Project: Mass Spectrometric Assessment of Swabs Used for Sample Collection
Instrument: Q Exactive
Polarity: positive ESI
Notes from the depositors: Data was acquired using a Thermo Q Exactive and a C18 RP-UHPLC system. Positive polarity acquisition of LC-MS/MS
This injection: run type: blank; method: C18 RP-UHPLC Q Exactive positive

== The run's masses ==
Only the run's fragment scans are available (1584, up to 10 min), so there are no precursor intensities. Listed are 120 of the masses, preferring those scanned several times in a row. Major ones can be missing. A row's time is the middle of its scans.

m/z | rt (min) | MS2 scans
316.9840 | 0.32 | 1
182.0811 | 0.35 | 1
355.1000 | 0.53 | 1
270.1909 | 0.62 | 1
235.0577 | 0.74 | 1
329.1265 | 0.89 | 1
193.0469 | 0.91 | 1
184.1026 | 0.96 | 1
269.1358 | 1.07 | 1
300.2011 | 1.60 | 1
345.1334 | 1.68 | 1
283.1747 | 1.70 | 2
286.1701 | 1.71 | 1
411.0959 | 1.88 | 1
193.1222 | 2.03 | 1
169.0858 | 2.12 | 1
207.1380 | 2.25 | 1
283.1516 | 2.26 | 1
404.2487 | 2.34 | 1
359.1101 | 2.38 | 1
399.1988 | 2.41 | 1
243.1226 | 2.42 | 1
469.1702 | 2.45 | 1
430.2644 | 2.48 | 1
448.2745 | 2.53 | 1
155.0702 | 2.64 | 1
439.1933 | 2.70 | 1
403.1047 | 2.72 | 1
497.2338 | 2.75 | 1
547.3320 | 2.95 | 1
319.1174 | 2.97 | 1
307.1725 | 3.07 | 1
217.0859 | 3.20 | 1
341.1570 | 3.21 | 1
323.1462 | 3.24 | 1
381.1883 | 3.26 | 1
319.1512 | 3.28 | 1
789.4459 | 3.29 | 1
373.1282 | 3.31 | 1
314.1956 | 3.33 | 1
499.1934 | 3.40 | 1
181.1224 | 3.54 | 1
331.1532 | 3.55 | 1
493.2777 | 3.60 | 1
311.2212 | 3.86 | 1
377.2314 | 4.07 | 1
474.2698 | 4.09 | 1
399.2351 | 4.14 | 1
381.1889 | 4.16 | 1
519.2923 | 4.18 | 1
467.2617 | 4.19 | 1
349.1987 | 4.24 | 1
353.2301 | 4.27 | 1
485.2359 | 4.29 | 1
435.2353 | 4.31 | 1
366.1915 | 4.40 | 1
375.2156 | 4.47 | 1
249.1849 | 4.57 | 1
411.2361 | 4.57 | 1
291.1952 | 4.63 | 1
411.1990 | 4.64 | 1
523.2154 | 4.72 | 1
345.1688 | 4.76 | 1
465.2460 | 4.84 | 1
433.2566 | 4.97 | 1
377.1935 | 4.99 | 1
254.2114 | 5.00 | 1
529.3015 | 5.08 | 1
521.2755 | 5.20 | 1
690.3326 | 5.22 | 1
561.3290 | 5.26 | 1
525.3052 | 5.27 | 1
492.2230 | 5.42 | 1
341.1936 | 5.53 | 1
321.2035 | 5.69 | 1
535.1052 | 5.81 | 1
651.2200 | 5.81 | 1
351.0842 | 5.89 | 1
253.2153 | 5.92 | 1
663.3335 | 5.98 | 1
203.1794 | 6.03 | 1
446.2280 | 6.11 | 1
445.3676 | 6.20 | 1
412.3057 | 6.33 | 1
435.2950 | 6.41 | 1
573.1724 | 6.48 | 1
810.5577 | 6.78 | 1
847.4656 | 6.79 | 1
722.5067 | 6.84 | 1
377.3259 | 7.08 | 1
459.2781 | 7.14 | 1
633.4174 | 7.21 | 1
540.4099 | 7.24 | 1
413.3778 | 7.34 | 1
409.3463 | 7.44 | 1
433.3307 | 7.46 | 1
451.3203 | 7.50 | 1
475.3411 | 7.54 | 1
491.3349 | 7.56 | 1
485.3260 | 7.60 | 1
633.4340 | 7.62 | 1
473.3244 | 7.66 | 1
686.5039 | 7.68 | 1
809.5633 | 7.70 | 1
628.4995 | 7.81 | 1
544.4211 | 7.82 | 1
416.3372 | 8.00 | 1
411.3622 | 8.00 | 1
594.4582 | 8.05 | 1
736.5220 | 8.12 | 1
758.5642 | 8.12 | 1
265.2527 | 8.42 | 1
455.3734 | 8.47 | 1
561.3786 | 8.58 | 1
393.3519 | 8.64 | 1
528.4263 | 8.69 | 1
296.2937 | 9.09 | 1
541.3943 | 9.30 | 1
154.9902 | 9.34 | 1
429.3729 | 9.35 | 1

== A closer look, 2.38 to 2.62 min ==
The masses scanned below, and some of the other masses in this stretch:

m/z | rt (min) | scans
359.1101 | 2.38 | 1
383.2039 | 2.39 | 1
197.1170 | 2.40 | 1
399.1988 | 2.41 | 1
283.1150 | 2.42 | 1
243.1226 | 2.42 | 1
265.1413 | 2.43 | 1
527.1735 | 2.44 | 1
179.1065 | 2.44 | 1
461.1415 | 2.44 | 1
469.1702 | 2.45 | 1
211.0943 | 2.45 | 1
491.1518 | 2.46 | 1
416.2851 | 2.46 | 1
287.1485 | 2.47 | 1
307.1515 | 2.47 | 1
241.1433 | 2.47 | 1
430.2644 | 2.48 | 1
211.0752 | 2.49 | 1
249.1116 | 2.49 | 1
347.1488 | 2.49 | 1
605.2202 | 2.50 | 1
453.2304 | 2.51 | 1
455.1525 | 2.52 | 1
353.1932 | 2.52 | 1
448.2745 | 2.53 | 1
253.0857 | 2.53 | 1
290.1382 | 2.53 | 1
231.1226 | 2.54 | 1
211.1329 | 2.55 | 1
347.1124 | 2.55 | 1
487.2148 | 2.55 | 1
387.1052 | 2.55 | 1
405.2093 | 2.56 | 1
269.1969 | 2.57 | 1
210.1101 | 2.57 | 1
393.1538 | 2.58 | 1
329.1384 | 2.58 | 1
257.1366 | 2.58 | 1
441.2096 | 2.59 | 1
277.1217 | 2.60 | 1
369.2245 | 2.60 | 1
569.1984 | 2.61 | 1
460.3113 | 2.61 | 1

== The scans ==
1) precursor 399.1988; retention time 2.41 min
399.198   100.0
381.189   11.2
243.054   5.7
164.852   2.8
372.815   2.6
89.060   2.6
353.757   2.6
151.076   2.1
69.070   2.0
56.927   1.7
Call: Best ion formula, uncertain: C18H32NaO8+. (p = 0.51).
Peaks:
- 399.198 C18H32NaO8+ precursor
- 381.189 C18H30NaO7+ (H2O lost)
- 151.076 C9H11O2+
- 89.060 C4H9O2+
- 69.070 C5H9+

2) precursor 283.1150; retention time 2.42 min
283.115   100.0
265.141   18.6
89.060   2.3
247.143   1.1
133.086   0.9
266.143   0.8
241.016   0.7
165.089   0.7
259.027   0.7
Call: Composition C12H20NaO6+; not identified further. This ion alone may not settle the call.

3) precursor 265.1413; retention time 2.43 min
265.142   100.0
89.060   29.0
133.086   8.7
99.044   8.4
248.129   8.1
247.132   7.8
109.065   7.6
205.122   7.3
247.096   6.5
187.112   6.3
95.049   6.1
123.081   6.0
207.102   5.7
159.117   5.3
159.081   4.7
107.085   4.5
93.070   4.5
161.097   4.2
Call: C13H22NaO4+; most likely C13H22O4 as [M+Na]+. No structure assigned. This ion alone may not settle the call. (p = 0.72).
Peaks:
- 265.142 C13H22NaO4+ precursor
- 247.132 C13H20NaO3+ (H2O lost)
- 205.122 C13H17O2+
- 187.112 C13H15O+
- 161.097 C11H13O+
- 159.117 C12H15+
- 159.081 C11H11O+
- 133.086 C6H13O3+ (C7H9NaO lost)
- 123.081 C8H11O+ (C5H11NaO3 lost)
- 109.065 C7H9O+ (C6H13NaO3 lost)
- 107.085 C8H11+ (C5H11NaO4 lost)
- 99.044 C5H7O2+ (C8H15NaO2 lost)
- 95.049 C6H7O+ (C7H15NaO3 lost)
- 93.070 C7H9+ (C6H13NaO4 lost)
- 89.060 C4H9O2+ (C9H13NaO2 lost)

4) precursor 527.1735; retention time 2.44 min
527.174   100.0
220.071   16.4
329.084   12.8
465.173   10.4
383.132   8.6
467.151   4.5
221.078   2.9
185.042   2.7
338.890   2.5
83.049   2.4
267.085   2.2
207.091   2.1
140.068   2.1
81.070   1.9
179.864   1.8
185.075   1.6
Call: C22H32NaO13+; most likely C22H32O13 as [M+Na]+. No structure assigned. (p = 0.96). Likely class: Saccharolipids.
Candidates for C22H32O13 [M+Na]+, with the chance of each:
- COc1cc(CCO)cc(OC)c1OC1OC(COC(=O)CC(C)(O)CC(=O)O)C(O)C(O)C1O (in silico) (0.10)
- COc1cc(CC(O)CO)ccc1OC1OC(COC(=O)CC(C)(O)CC(=O)O)C(O)C(O)C1O (in silico) (0.04)
- not listed (0.86)
Peaks:
- 527.174 C22H32NaO13+ precursor
- 467.151 C20H28NaO11+ (C2H4O2 lost)
- 465.173 C21H30NaO10+ (CH2O3 lost)
- 329.084 C12H18NaO9+ (C10H14O4 lost)
- 267.085 C11H16NaO6+
- 221.078 C10H14NaO4+
- 220.071 C10H13NaO4+•
- 185.042 C6H10NaO5+
- 83.049 C5H7O+
- 81.070 C6H9+

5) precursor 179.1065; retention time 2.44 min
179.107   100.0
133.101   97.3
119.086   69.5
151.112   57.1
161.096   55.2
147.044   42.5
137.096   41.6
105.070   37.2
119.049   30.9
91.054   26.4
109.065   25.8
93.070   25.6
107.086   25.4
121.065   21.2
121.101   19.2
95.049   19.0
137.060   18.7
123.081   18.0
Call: Composition C11H15O2+; not identified further. (p = 1.00).
Peaks:
- 179.107 C11H15O2+ precursor
- 161.096 C11H13O+ (H2O lost)
- 151.112 C10H15O+ (CO lost)
- 137.096 C9H13O+ (C2H2O lost)
- 137.060 C8H9O2+ (C3H6 lost)
- 133.101 C10H13+ (CH2O2 lost)
- 123.081 C8H11O+ (C3H4O lost)
- 121.101 C9H13+ (C2H2O2 lost)
- 121.065 C8H9O+ (C3H6O lost)
- 119.086 C9H11+ (C2H4O2 lost)
- 119.049 C8H7O+ (C3H8O lost)
- 109.065 C7H9O+ (C4H6O lost)
- 107.086 C8H11+ (C3H4O2 lost)
- 105.070 C8H9+ (C3H6O2 lost)
- 95.049 C6H7O+ (C5H8O lost)
- 93.070 C7H9+ (C4H6O2 lost)
- 91.054 C7H7+ (C4H8O2 lost)

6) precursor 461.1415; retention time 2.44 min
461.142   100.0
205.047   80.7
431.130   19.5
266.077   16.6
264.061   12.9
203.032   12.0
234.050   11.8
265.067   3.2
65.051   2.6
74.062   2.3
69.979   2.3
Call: C21H26NaO10+; most likely C21H26O10 as [M+Na]+. No structure assigned. (p = 0.90).
Candidates for C21H26O10 [M+Na]+, with the chance of each:
- COc1cc(C(O)C(CO)Oc2c(OC)cc(C(=O)C(O)CO)cc2OC)ccc1O (in silico) (0.16)
- not listed (0.84)
Peaks:
- 461.142 C21H26NaO10+ precursor
- 431.130 C20H24NaO9+ (CH2O lost)
- 266.077 C11H15NaO6+•
- 264.061 C11H13NaO6+•
- 234.050 C10H11NaO5+•
- 205.047 C9H10NaO4+
- 203.032 C9H8NaO4+

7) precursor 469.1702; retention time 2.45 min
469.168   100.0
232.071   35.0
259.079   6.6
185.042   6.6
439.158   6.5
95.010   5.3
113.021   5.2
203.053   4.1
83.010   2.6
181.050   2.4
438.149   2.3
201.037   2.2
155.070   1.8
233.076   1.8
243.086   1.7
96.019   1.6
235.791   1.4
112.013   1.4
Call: [M+Na]+ of C20H30O11; a weak lead is COc1cc(C=CCO)cc(OC)c1OC(CO)COC1OC(CO)C(O)C(O)C1O or something close to it. (p = 0.63).
Peaks:
- 469.168 C20H30NaO11+ precursor
- 439.158 C19H28NaO10+ (CH2O lost)
- 259.079 C9H16NaO7+
- 243.086 C11H15O6+
- 232.071 C11H13NaO4+•
- 203.053 C6H12NaO6+
- 201.037 C6H10NaO6+
- 185.042 C6H10NaO5+
- 181.050 C9H9O4+
- 155.070 C8H11O3+
- 113.021 C3H6NaO3+
- 95.010 C3H4NaO2+
- 83.010 C2H4NaO2+

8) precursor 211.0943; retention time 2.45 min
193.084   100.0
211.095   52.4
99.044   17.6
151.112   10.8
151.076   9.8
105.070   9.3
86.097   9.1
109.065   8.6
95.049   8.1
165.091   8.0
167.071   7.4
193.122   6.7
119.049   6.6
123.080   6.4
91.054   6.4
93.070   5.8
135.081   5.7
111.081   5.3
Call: C9H16NaO4+; most likely C9H16O4 as [M+Na]+. No structure assigned. (p = 0.76).
Candidates for C9H16O4 [M+Na]+, with the chance of each:
- Azelaic acid, O=C(O)CCCCCCCC(=O)O (0.30)
- Eucommiol, OCCC1C(CO)=C(CO)CC1O (0.05)
- not listed (0.65)
Peaks:
- 211.095 C9H16NaO4+ precursor
- 193.084 C9H14NaO3+ (H2O lost)
- 151.076 C9H11O2+
- 135.081 C9H11O+
- 123.080 C8H11O+
- 119.049 C8H7O+
- 111.081 C7H11O+ (C2H5NaO3 lost)
- 109.065 C7H9O+
- 105.070 C8H9+
- 99.044 C5H7O2+ (C4H9NaO2 lost)
- 95.049 C6H7O+
- 93.070 C7H9+
- 91.054 C7H7+

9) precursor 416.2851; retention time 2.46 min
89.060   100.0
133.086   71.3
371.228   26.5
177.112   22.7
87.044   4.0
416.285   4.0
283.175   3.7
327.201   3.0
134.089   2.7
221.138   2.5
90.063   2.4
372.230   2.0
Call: C18H42NO9+; most likely C18H38O9 as [M+NH4]+. No structure assigned. (p = 0.84).
Candidates for C18H38O9 [M+NH4]+, with the chance of each:
- 3,6,9,12,15,18,21,24-octaoxahexacosan-1-ol, CCOCCOCCOCCOCCOCCOCCOCCOCCO (0.41)
- not listed (0.59)
Peaks:
- 416.285 C18H42NO9+ precursor
- 371.228 C16H35O9+ (C2H7N lost)
- 177.112 C8H17O4+
- 133.086 C6H13O3+
- 89.060 C4H9O2+
- 87.044 C4H7O2+

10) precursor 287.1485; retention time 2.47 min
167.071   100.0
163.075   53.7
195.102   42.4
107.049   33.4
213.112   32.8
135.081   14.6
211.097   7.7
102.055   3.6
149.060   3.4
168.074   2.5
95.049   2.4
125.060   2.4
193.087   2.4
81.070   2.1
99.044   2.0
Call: Tentatively COc1cc(CCCO)cc(OC)c1OC(CO)CO (C14H22O6, [M+H]+). (p = 0.67).
Candidates for C14H22O6 [M+H]+, with the chance of each:
- COc1cc(CCCO)cc(OC)c1OC(CO)CO (0.67)
- not listed (0.33)
Peaks:
- 213.112 C11H17O4+ (C3H6O2 lost)
- 211.097 C11H15O4+ (C3H8O2 lost)
- 195.102 C11H15O3+ (C3H8O3 lost)
- 167.071 C9H11O3+ (C5H12O3 lost)
- 135.081 C9H11O+ (C5H12O5 lost)
- 107.049 C7H7O+ (C7H16O5 lost)

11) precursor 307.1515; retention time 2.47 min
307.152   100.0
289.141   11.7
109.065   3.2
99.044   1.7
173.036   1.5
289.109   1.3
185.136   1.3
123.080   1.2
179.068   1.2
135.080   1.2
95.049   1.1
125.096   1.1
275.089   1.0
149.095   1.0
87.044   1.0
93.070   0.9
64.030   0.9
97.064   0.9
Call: Best ion formula, uncertain: C15H24NaO5+. (p = 0.87).
Peaks:
- 307.152 C15H24NaO5+ precursor
- 289.141 C15H22NaO4+ (H2O lost)
- 179.068 C8H12NaO3+ (C7H12O2 lost)
- 149.095 C10H13O+ (C5H11NaO4 lost)
- 135.080 C9H11O+ (C6H13NaO4 lost)
- 125.096 C8H13O+ (C7H11NaO4 lost)
- 123.080 C8H11O+ (C7H13NaO4 lost)
- 109.065 C7H9O+ (C8H15NaO4 lost)
- 99.044 C5H7O2+
- 97.064 C6H9O+
- 95.049 C6H7O+
- 93.070 C7H9+
- 87.044 C4H7O2+

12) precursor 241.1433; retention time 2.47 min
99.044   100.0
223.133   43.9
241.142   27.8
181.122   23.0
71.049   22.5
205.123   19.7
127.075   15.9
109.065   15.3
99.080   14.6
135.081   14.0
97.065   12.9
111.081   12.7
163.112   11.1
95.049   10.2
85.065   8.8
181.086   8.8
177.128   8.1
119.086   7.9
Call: Composition C13H21O4+; not identified further. (p = 0.99).
Candidates for C13H20O4 [M+H]+, with the chance of each:
- tridecane-2,5,8,11-tetrone, CCC(=O)CCC(=O)CCC(=O)CCC(C)=O (0.10)
- tridecane-2,5,8,12-tetrone, CC(=O)CCCC(=O)CCC(=O)CCC(C)=O (0.06)
- tridecane-2,5,9,12-tetrone, CC(=O)CCC(=O)CCCC(=O)CCC(C)=O (0.06)
- not listed (0.78)
Peaks:
- 241.142 C13H21O4+ precursor
- 223.133 C13H19O3+ (H2O lost)
- 205.123 C13H17O2+ (2 H2O lost)
- 181.122 C11H17O2+ (C2H4O2 lost)
- 181.086 C10H13O3+ (C3H8O lost)
- 177.128 C12H17O+ (CH2O2 + H2O lost)
- 163.112 C11H15O+ (C2H6O3 lost)
- 135.081 C9H11O+ (C4H10O3 lost)
- 127.075 C7H11O2+ (C6H10O2 lost)
- 119.086 C9H11+ (C4H10O4 lost)
- 111.081 C7H11O+ (C6H10O3 lost)
- 109.065 C7H9O+ (C6H12O3 lost)
- 99.080 C6H11O+ (C7H10O3 lost)
- 99.044 C5H7O2+ (C8H14O2 lost)
- 97.065 C6H9O+ (C7H12O3 lost)
- 95.049 C6H7O+ (C7H14O3 lost)
- 85.065 C5H9O+ (C8H12O3 lost)
- 71.049 C4H7O+ (C9H14O3 lost)

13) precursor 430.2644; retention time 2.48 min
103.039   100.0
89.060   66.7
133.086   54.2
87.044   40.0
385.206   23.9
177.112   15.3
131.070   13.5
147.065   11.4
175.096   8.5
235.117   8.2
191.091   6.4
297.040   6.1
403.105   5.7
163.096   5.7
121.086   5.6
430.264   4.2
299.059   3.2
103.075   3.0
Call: Tentatively CCOC(=O)COCCOCCOCCOCCOCCOCCOCCO (C18H36O10, [M+NH4]+). (p = 0.68). Likely class: Carboxylic acids and derivatives.
Candidates for C18H36O10 [M+NH4]+, with the chance of each:
- CCOC(=O)COCCOCCOCCOCCOCCOCCOCCO (0.68)
- COC(=O)CCOCCOCCOCCOCCOCCOCCOCCO (0.05)
- not listed (0.27)
Peaks:
- 430.264 C18H40NO10+ precursor
- 385.206 C16H33O10+ (C2H7N lost)
- 235.117 C10H19O6+
- 191.091 C8H15O5+
- 177.112 C8H17O4+
- 175.096 C8H15O4+
- 163.096 C7H15O4+
- 147.065 C6H11O4+
- 133.086 C6H13O3+
- 131.070 C6H11O3+
- 121.086 C5H13O3+
- 103.039 C4H7O3+
- 89.060 C4H9O2+
- 87.044 C4H7O2+

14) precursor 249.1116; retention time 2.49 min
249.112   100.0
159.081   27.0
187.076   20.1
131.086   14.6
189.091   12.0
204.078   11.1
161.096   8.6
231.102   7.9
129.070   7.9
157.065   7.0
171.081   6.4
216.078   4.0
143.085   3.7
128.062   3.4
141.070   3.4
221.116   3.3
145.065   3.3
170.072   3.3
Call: Composition C14H17O4+; not identified further. (p = 1.00).
Peaks:
- 249.112 C14H17O4+ precursor
- 231.102 C14H15O3+ (H2O lost)
- 216.078 C13H12O3+•
- 204.078 C12H12O3+•
- 189.091 C12H13O2+ (C2H4O2 lost)
- 187.076 C12H11O2+ (C2H6O2 lost)
- 171.081 C12H11O+ (C2H6O3 lost)
- 170.072 C12H10O+•
- 161.096 C11H13O+ (C3H4O3 lost)
- 159.081 C11H11O+ (C3H6O3 lost)
- 157.065 C11H9O+ (C3H8O3 lost)
- 145.065 C10H9O+ (C4H8O3 lost)
- 143.085 C11H11+ (C3H6O4 lost)
- 141.070 C11H9+ (C3H8O4 lost)
- 131.086 C10H11+ (C4H6O4 lost)
- 129.070 C10H9+ (C4H8O4 lost)
- 128.062 C10H8+•

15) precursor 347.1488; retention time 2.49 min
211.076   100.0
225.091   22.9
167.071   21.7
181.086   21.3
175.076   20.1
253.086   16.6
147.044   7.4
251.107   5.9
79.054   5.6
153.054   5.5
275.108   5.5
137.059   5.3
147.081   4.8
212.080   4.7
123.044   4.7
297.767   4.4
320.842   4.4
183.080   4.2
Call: C19H23O6+; most likely C19H22O6 as [M+H]+. No structure assigned. (p = 0.87).
Peaks:
- 275.108 C19H15O2+
- 253.086 C16H13O3+
- 251.107 C17H15O2+
- 225.091 C15H13O2+ (C4H10O4 lost)
- 211.076 C14H11O2+ (C5H12O4 lost)
- 183.080 C13H11O+ (C6H12O5 lost)
- 181.086 C10H13O3+ (C9H10O3 lost)
- 175.076 C11H11O2+ (C8H12O4 lost)
- 167.071 C9H11O3+ (C10H12O3 lost)
- 153.054 C8H9O3+ (C11H14O3 lost)
- 147.081 C10H11O+
- 147.044 C9H7O2+
- 137.059 C8H9O2+
- 123.044 C7H7O2+
- 79.054 C6H7+

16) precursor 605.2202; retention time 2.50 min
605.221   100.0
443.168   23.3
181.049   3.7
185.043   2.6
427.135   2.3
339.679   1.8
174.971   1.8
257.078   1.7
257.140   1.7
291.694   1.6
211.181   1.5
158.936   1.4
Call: C28H38NaO13+; most likely C28H38O13 as [M+Na]+. No structure assigned. (p = 0.95).
Candidates for C28H38O13 [M+Na]+, with the chance of each:
- Tortoside B (Manglieside E), COc1cc(C2OCC(Cc3cc(OC)c(OC4OC(CO)C(O)C(O)C4O)c(OC)c3)C2CO)cc(OC)c1O (0.12)
- Lyoniresinol 9'-glucoside, COc1cc(C2c3c(cc(OC)c(O)c3OC)CC(CO)C2COC2OC(CO)C(O)C(O)C2O)cc(OC)c1O (0.11)
- COc1cc(C2c3cc(OC)c(OC4OC(CO)C(O)C(O)C4O)c(OC)c3CC(CO)C2CO)cc(OC)c1O (0.11)
- 5,5'-Dimethoxylariciresinol 4-O-glucoside, COc1cc(CC2COC(c3cc(OC)c(OC4OC(CO)C(O)C(O)C4O)c(OC)c3)C2CO)cc(OC)c1O (0.09)
- not listed (0.57)
Peaks:
- 605.221 C28H38NaO13+ precursor
- 443.168 C22H28NaO8+ (C6H10O5 lost)
- 427.135 C21H24NaO8+ (C7H14O5 lost)
- 257.078 C13H14NaO4+
- 185.043 C6H10NaO5+
- 181.049 C9H9O4+

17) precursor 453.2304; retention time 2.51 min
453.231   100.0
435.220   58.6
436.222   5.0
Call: C19H34N4NaO7+; most likely C19H34N4O7 as [M+Na]+. No structure assigned. This ion alone may not settle the call. (p = 0.75).
Peaks:
- 453.231 C19H34N4NaO7+ precursor
- 435.220 C19H32N4NaO6+ (H2O lost)

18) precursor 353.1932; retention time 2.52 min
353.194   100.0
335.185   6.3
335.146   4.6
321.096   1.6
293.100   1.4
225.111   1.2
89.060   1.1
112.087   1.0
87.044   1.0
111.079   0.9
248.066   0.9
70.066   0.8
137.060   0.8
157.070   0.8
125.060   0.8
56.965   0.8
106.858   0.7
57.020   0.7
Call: Fragments with one fitting formula: 125.060 C7H9O2+, 112.087 C5H10N3+, 89.060 C4H9O2+, 87.044 C4H7O2+, 70.066 C4H8N+.

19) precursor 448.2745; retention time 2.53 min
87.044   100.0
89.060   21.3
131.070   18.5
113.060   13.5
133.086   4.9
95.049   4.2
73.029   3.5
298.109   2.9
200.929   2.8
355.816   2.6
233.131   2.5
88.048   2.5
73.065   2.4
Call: Appears at about the same time as scan 17, and the two masses fit one molecule, C19H34N4O7, as [M+Na]+ there and [M+NH4]+ here. From this scan alone: Best ion formula, uncertain: C18H42NO11+. (p = 0.66).
Peaks:
- 133.086 C6H13O3+
- 131.070 C6H11O3+
- 113.060 C6H9O2+
- 95.049 C6H7O+
- 89.060 C4H9O2+
- 87.044 C4H7O2+

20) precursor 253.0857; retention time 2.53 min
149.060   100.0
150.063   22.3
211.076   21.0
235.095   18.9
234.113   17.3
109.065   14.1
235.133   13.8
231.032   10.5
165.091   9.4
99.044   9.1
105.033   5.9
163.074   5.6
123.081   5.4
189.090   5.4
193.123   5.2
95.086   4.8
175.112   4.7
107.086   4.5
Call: C16H13O3+; most likely C16H12O3 as [M+H]+. No structure assigned. (p = 0.76).
Peaks:
- 211.076 C14H11O2+ (C2H2O lost)
- 149.060 C9H9O2+ (C7H4O lost)
- 105.033 C7H5O+ (C9H8O2 lost)
- 99.044 C5H7O2+ (C11H6O lost)

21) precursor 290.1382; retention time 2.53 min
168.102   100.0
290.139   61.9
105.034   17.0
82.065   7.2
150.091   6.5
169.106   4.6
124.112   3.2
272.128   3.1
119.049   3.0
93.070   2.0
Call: Putatively Benzoylecgonine (C16H19NO4, [M+H]+): CN1C2CCC1C(C(=O)O)C(OC(=O)c1ccccc1)C2 Isomers are not excluded.
Peaks:
- 290.139 C16H20NO4+ precursor
- 272.128 C16H18NO3+ (H2O lost)
- 168.102 C9H14NO2+ from *C1CC2CCC(C1C(=O)O)N2C
- 150.091 C9H12NO+ (C7H8O3 lost)
- 124.112 C8H14N+ (C8H6O4 lost)
- 119.049 C8H7O+ (C8H13NO3 lost)
- 105.034 C7H5O+ benzoyl
- 93.070 C7H9+ (C9H11NO4 lost)
- 82.065 C5H8N+

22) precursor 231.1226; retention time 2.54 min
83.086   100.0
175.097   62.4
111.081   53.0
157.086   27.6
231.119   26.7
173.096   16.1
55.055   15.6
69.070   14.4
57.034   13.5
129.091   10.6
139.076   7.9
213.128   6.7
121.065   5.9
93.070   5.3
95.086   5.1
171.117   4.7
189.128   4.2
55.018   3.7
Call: Composition C11H19O5+; not identified further. (p = 0.99).
Candidates for C11H18O5 [M+H]+, with the chance of each:
- 8-(oxiran-2-ylmethoxy)-8-oxooctanoic acid, O=C(O)CCCCCCC(=O)OCC1CO1 (0.24)
- O=C1CCCCCCC(=O)OC(CO)CO1 (in silico) (0.03)
- not listed (0.73)
Peaks:
- 175.097 C8H15O4+ (C3H4O lost)
- 157.086 C8H13O3+ (C3H6O2 lost)
- 139.076 C8H11O2+ (C3H8O3 lost)
- 129.091 C7H13O2+ (C4H6O3 lost)
- 121.065 C8H9O+
- 111.081 C7H11O+ (C4H8O4 lost)
- 95.086 C7H11+ (C4H8O5 lost)
- 93.070 C7H9+ (C4H10O5 lost)
- 83.086 C6H11+ (C5H8O5 lost)
- 69.070 C5H9+ (C6H10O5 lost)
- 57.034 C3H5O+ (C8H14O4 lost)
- 55.055 C4H7+ (C7H12O5 lost)

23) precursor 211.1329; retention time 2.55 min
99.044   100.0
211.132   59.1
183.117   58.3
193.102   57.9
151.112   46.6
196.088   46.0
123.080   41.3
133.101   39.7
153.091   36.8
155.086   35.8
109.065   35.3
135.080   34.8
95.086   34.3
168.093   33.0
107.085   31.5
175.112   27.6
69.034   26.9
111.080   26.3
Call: C12H19O3+; most likely C12H18O3 as [M+H]+. No structure assigned. (p = 0.94).
Candidates for C12H18O3 [M+H]+, with the chance of each:
- CC(=O)C=CC12OC1CC(O)CC2(C)C (0.08)
- Jasmonic acid, CCC=CCC1C(=O)CCC1CC(=O)O (0.03)
- not listed (0.89)
Peaks:
- 211.132 C12H19O3+ precursor
- 175.112 C12H15O+ (2 H2O lost)
- 153.091 C9H13O2+ (C3H6O lost)
- 151.112 C10H15O+ (C2H4O2 lost)
- 135.080 C9H11O+ (C3H8O2 lost)
- 133.101 C10H13+ (C2H6O3 lost)
- 123.080 C8H11O+ (C4H8O2 lost)
- 111.080 C7H11O+ (C5H8O2 lost)
- 109.065 C7H9O+ (C5H10O2 lost)
- 107.085 C8H11+ (C4H8O3 lost)
- 99.044 C5H7O2+ (C7H12O lost)
- 95.086 C7H11+ (C5H8O3 lost)
- 69.034 C4H5O+ (C8H14O2 lost)

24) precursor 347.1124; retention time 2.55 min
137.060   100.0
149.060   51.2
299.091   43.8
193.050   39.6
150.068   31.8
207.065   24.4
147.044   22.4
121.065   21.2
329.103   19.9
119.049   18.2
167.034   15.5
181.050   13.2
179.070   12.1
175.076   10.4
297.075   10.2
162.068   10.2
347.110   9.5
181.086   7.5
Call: Composition C18H19O7+; not identified further. (p = 1.00).
Candidates for C18H20O8 [M+H-H2O]+, with the chance of each:
- guaiacylglycerol-beta-vanillic acid ether, COc1cc(C(O)C(CO)Oc2ccc(C(=O)O)cc2OC)ccc1O (0.10)
- not listed (0.90)
Peaks:
- 347.110 C18H19O7+ precursor
- 329.103 C18H17O6+ (H2O lost)
- 299.091 C17H15O5+ (CH4O2 lost)
- 297.075 C17H13O5+
- 207.065 C11H11O4+ (C7H8O3 lost)
- 193.050 C10H9O4+ (C8H10O3 lost)
- 181.086 C10H13O3+ (C8H6O4 lost)
- 181.050 C9H9O4+ (C9H10O3 lost)
- 179.070 C10H11O3+ (C8H8O4 lost)
- 175.076 C11H11O2+ (C7H8O5 lost)
- 167.034 C8H7O4+ (C10H12O3 lost)
- 162.068 C10H10O2+•
- 150.068 C9H10O2+•
- 149.060 C9H9O2+ (C9H10O5 lost)
- 147.044 C9H7O2+
- 137.060 C8H9O2+
- 121.065 C8H9O+
- 119.049 C8H7O+

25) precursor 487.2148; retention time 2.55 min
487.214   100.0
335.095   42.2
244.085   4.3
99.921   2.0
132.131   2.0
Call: Best ion formula, uncertain: C21H36NaO11+. (p = 0.88).
Peaks:
- 487.214 C21H36NaO11+ precursor
- 335.095 C11H20NaO10+ (C10H16O lost)

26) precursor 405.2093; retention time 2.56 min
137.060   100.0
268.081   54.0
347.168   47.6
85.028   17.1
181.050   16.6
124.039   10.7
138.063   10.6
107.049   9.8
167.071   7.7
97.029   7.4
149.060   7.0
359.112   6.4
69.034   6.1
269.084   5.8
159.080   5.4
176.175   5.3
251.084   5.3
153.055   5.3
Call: C17H34NaO9+; most likely C17H34O9 as [M+Na]+. No structure assigned. This ion alone may not settle the call. (p = 0.79).
Peaks:
- 347.168 C14H28NaO8+ (C3H6O lost)
- 181.050 C9H9O4+
- 167.071 C9H11O3+
- 159.080 C11H11O+
- 153.055 C8H9O3+
- 149.060 C9H9O2+
- 137.060 C8H9O2+
- 107.049 C7H7O+
- 97.029 C5H5O2+
- 85.028 C4H5O2+
- 69.034 C4H5O+

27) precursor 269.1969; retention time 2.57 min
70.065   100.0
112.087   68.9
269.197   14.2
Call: Best ion formula, uncertain: C13H25N4O2+. (p = 0.71).
Peaks:
- 269.197 C13H25N4O2+ precursor
- 112.087 C5H10N3+ (C8H15NO2 lost)
- 70.065 C4H8N+ (C9H17N3O2 lost)

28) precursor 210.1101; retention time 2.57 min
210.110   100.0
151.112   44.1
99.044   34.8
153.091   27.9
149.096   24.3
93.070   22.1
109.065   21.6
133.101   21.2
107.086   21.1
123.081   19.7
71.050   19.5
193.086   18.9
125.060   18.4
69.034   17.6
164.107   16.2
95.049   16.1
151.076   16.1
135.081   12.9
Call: C9H17NNaO3+; most likely C9H17NO3 as [M+Na]+. No structure assigned. (p = 0.86). Likely class: Fatty Acyls. This ion alone may not settle the call.
Peaks:
- 210.110 C9H17NNaO3+ precursor
- 153.091 C9H13O2+
- 151.076 C9H11O2+
- 135.081 C9H11O+
- 125.060 C7H9O2+
- 123.081 C8H11O+
- 109.065 C7H9O+
- 107.086 C8H11+
- 99.044 C5H7O2+ (C4H10NNaO lost)
- 95.049 C6H7O+
- 93.070 C7H9+
- 71.050 C4H7O+ (C5H10NNaO2 lost)
- 69.034 C4H5O+ (C5H12NNaO2 lost)

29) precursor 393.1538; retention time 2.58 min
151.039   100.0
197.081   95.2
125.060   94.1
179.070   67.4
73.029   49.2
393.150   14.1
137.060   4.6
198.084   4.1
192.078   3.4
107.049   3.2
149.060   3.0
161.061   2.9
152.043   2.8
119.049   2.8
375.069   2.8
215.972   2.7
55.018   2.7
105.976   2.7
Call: Composition C20H25O8+; not identified further. (p = 1.00).
Peaks:
- 393.150 C20H25O8+ precursor
- 197.081 C10H13O4+ (C10H12O4 lost)
- 179.070 C10H11O3+
- 151.039 C8H7O3+
- 137.060 C8H9O2+
- 125.060 C7H9O2+
- 73.029 C3H5O2+

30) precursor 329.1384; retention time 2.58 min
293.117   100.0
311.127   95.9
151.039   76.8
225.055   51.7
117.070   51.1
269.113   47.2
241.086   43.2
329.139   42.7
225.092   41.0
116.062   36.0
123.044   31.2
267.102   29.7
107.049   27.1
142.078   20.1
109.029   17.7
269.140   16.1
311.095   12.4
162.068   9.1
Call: Composition C19H21O5+; not identified further. (p = 1.00).
Peaks:
- 329.139 C19H21O5+ precursor
- 311.127 C19H19O4+ (H2O lost)
- 293.117 C19H17O3+ (2 H2O lost)
- 267.102 C17H15O3+ (C2H6O2 lost)
- 241.086 C15H13O3+ (C4H8O2 lost)
- 225.092 C15H13O2+ (C4H8O3 lost)
- 225.055 C14H9O3+ (C5H12O2 lost)
- 151.039 C8H7O3+ (C11H14O2 lost)
- 142.078 C11H10+•
- 123.044 C7H7O2+
- 117.070 C9H9+
- 116.062 C9H8+•
- 109.029 C6H5O2+
- 107.049 C7H7O+

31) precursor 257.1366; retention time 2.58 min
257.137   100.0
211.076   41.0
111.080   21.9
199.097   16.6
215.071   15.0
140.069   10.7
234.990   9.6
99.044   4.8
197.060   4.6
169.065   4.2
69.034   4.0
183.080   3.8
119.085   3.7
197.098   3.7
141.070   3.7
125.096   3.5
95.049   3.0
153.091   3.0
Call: Fragments with one fitting formula: 119.085 C9H11+, 111.080 C7H11O+, 95.049 C6H7O+.

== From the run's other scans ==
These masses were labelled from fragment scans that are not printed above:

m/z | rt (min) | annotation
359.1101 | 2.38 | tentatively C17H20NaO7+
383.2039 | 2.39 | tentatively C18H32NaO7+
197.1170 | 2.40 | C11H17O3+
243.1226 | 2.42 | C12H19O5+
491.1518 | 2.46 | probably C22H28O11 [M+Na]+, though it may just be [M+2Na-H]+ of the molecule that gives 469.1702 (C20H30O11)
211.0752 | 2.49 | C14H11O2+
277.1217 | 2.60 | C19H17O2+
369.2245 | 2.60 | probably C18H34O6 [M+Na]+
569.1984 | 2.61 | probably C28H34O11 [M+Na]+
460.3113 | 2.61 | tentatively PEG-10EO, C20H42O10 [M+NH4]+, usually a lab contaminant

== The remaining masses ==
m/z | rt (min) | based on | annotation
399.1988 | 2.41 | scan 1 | tentatively C18H32NaO8+
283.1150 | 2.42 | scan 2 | probably C12H20NaO6+
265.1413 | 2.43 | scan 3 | probably C13H22O4 [M+Na]+
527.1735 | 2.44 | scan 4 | probably C22H32O13 [M+Na]+
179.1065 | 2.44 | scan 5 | C11H15O2+
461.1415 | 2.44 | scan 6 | probably C21H26O10 [M+Na]+
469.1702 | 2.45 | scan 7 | tentatively COc1cc(C=CCO)cc(OC)c1OC(CO)COC1OC(CO)C(O)C(O)C1O or an isomer, C20H30O11 [M+Na]+
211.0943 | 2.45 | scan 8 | probably C9H16O4 [M+Na]+
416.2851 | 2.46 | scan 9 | probably C18H38O9 [M+NH4]+, in a PEG-type series, so probably a contaminant
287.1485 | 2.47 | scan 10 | tentatively COc1cc(CCCO)cc(OC)c1OC(CO)CO, C14H22O6 [M+H]+
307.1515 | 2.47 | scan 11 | tentatively C15H24NaO5+
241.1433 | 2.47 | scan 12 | C13H21O4+
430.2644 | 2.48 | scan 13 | tentatively CCOC(=O)COCCOCCOCCOCCOCCOCCOCCO, C18H36O10 [M+NH4]+, usually a lab contaminant
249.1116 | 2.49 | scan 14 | C14H17O4+
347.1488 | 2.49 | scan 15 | probably C19H22O6 [M+H]+
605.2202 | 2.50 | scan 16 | probably C28H38O13 [M+Na]+
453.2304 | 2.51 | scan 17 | probably C19H34N4O7 [M+Na]+
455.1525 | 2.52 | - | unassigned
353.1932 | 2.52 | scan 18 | unassigned
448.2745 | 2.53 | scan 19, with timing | tentatively C18H42NO11+, though it may just be [M+NH4]+ of the molecule that gives 453.2304 (C19H34N4O7)
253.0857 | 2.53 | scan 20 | probably C16H12O3 [M+H]+
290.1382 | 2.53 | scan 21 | putatively Benzoylecgonine, C16H19NO4 [M+H]+
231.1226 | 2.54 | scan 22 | C11H19O5+
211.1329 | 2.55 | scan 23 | probably C12H18O3 [M+H]+
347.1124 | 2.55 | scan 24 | C18H19O7+
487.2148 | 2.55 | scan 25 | tentatively C21H36NaO11+
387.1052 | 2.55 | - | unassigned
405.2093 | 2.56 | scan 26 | probably C17H34O9 [M+Na]+
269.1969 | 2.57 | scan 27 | tentatively C13H25N4O2+
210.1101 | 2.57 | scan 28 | probably C9H17NO3 [M+Na]+
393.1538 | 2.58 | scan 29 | C20H25O8+
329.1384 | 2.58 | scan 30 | C19H21O5+
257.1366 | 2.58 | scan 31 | unassigned
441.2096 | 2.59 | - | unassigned